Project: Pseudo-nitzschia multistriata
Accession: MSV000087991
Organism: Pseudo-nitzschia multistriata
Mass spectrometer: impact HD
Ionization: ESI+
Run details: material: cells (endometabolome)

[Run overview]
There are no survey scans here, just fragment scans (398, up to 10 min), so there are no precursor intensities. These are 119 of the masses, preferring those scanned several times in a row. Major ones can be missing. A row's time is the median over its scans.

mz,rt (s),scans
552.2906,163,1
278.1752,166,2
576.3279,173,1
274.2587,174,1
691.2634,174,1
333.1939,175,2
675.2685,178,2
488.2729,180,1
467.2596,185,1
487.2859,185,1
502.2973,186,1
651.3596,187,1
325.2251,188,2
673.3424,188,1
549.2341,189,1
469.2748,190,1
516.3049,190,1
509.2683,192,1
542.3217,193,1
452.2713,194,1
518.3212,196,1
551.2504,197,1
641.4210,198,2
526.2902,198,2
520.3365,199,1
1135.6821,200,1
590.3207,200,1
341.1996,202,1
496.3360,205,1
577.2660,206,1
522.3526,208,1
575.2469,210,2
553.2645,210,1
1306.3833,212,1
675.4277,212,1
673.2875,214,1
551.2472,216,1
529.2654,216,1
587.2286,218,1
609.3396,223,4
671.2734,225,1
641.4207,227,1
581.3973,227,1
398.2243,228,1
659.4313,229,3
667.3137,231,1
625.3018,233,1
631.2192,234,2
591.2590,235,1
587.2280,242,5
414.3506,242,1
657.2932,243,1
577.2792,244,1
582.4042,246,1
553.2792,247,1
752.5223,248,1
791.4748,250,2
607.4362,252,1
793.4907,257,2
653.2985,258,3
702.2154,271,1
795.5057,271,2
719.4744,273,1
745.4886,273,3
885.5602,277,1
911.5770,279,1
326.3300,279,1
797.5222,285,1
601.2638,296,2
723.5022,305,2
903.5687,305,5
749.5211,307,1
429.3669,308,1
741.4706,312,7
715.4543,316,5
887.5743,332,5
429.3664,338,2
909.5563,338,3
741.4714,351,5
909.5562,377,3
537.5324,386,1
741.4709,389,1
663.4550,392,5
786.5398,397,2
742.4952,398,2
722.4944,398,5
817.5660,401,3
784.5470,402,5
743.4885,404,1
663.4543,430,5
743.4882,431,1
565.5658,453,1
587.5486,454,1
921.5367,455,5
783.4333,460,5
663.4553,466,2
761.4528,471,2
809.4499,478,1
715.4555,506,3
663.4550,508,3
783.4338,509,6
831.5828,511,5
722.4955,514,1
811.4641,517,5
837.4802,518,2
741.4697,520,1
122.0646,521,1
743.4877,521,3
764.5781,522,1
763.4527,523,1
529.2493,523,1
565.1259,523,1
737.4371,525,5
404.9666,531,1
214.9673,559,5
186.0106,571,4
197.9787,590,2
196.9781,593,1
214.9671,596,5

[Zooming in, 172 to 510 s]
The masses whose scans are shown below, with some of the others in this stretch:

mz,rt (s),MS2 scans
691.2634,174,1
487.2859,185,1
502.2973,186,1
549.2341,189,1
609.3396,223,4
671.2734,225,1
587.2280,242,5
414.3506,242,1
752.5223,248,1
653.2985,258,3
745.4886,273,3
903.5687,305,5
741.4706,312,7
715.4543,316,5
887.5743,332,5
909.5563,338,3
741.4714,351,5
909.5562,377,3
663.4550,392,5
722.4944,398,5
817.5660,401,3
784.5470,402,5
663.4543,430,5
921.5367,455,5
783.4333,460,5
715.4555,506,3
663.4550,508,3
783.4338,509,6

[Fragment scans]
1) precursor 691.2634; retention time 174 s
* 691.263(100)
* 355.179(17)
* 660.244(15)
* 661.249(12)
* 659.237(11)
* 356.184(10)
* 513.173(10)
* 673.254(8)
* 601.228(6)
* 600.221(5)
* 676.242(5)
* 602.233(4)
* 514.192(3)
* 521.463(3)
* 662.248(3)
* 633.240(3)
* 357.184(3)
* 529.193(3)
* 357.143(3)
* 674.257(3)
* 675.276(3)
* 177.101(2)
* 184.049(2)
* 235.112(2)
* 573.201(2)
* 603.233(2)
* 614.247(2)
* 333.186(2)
Level 4: C33H38ClF3N6O5 | [M+H]+.
Peak formulas, by exact mass:
  177.101: C10H13N2O+
  603.233: C31H35ClF3N4O3+
  633.240: C30H36ClF2N6O5+
  659.237: C32H35ClF3N6O4+
  660.244: C32H36ClF3N6O4+•
  661.249: C32H37ClF3N6O4+
  691.263: C33H39ClF3N6O5+ precursor

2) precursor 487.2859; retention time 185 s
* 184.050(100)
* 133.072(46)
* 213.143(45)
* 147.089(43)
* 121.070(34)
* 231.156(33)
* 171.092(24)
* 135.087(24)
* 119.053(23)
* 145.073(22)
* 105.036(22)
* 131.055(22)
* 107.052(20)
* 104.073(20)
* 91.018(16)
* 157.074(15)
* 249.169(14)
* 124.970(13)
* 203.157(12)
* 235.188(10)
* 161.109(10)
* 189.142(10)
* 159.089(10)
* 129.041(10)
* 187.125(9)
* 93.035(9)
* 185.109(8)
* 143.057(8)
Fragments with one fitting formula: 171.092 C11H11N2+.

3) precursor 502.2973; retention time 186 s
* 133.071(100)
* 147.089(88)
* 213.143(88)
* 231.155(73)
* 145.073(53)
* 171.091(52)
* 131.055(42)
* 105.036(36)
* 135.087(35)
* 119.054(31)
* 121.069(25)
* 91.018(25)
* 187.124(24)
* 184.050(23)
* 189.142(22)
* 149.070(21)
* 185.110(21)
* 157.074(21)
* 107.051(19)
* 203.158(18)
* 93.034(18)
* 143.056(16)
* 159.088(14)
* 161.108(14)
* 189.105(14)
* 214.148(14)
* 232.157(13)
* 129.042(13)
Fragments with one fitting formula: 171.091 C11H11N2+, 161.108 C10H13N2+, 93.034 C6H5O+.

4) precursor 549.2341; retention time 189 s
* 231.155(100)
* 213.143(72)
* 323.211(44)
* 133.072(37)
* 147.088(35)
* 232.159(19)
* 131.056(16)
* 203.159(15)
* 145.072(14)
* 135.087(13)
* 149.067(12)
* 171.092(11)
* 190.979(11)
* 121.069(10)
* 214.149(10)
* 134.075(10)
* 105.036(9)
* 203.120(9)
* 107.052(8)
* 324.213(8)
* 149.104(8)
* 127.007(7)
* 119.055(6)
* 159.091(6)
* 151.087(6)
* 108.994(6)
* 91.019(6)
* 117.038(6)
Fragments with one fitting formula: 171.092 C11H11N2+, 159.091 C10H11N2+, 151.087 C8H11N2O+.

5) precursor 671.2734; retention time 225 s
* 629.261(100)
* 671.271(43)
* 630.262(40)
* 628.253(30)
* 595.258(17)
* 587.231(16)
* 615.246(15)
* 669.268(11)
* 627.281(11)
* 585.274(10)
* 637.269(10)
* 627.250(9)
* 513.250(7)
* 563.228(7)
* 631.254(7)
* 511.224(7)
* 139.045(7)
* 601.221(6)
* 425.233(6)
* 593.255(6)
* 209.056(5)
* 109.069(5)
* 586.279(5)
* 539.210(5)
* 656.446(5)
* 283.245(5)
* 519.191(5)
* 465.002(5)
Mass differences fit C2H2O to 629.261, CO2 to 627.281.

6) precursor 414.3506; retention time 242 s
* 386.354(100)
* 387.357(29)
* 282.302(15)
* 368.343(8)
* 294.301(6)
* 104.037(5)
Mass differences fit CO to 386.354. Tentative formulas, best first: C24H49NO2P+, score 0.36.

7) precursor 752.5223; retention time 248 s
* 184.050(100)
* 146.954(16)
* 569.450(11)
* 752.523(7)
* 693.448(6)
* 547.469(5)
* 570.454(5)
Tentative formulas, best first: C40H76NNaO8P+, score 0.21.

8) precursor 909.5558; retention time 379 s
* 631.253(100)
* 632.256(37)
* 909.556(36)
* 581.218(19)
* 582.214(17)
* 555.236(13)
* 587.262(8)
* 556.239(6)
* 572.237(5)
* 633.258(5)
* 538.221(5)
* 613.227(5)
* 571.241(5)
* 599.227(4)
C55H74N4NaO6+; most likely C55H74N4O6 as [M+Na]+. No structure assigned. This ion alone may not settle the call. (p = 0.73).
Peak formulas, by exact mass:
  555.236: C33H32N4NaO3+
  581.218: C36H32NNaO5+•
  582.214: C35H31N2NaO5+•
  587.262: C34H36N4NaO4+
  599.227: C34H32N4NaO5+
  631.253: C35H36N4NaO6+
  909.556: C55H74N4NaO6+ precursor

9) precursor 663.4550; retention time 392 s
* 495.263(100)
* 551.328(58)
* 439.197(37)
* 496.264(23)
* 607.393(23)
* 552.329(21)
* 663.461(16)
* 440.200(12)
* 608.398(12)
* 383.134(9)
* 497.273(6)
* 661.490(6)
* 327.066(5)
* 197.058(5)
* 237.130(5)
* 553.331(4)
[M+H]+ of Tris(2,4-di-tert-butylphenyl)phosphate (C42H63O4P); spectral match. c1cc(C(C)(C)C)cc(C(C)(C)C)c1OP(=O)(Oc1ccc(C(C)(C)C)cc1C(C)(C)C)Oc1ccc(C(C)(C)C)cc1C(C)(C)C No standard was run, so an isomer is possible.
Peak formulas, by exact mass:
  551.328: C34H48O4P+
  607.393: C38H56O4P+
  608.398: C38H57O4P+•
  663.461: C42H64O4P+ precursor

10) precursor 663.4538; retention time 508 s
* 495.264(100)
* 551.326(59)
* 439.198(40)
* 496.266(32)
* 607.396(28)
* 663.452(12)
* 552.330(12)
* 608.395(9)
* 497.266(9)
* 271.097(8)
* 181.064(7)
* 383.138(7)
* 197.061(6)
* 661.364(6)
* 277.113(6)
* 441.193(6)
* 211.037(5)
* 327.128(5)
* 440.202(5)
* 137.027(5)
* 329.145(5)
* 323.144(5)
Neutral formula C42H63O4P ([M+H]+); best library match Tris(2,4-di-tert-butylphenyl)phosphate, SMILES CC(C)(C)c1cc(C(C)(C)C)ccc1OP(=O)(Oc1ccc(C(C)(C)C)cc1C(C)(C)C)Oc1ccc(C(C)(C)C)cc1C(C)(C)C.
Peak formulas, by exact mass:
  495.264: C30H40O4P+
  663.452: C42H64O4P+ precursor

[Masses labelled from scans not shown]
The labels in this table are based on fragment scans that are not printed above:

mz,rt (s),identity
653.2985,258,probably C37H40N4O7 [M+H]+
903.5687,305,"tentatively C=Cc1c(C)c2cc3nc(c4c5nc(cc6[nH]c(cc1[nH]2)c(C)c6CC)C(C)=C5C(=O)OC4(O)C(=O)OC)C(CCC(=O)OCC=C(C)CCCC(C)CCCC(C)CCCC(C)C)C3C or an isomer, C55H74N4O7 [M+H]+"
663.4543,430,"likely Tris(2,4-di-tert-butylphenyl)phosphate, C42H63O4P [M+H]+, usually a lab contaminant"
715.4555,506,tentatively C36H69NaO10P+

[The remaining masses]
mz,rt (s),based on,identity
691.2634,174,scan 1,probably C33H38ClF3N6O5 [M+H]+
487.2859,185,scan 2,no label
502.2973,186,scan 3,no label
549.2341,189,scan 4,no label
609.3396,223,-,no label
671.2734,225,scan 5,no label
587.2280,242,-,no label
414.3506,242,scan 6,no label
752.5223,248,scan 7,no label
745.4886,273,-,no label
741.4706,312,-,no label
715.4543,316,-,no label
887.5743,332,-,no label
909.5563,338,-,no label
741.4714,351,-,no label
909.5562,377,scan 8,probably C55H74N4O6 [M+Na]+
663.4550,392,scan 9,"putatively Tris(2,4-di-tert-butylphenyl)phosphate, C42H63O4P [M+H]+, usually a lab contaminant"
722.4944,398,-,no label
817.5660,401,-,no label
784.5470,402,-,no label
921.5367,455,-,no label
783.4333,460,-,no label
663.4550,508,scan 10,"putatively Tris(2,4-di-tert-butylphenyl)phosphate, C42H63O4P [M+H]+, usually a lab contaminant"
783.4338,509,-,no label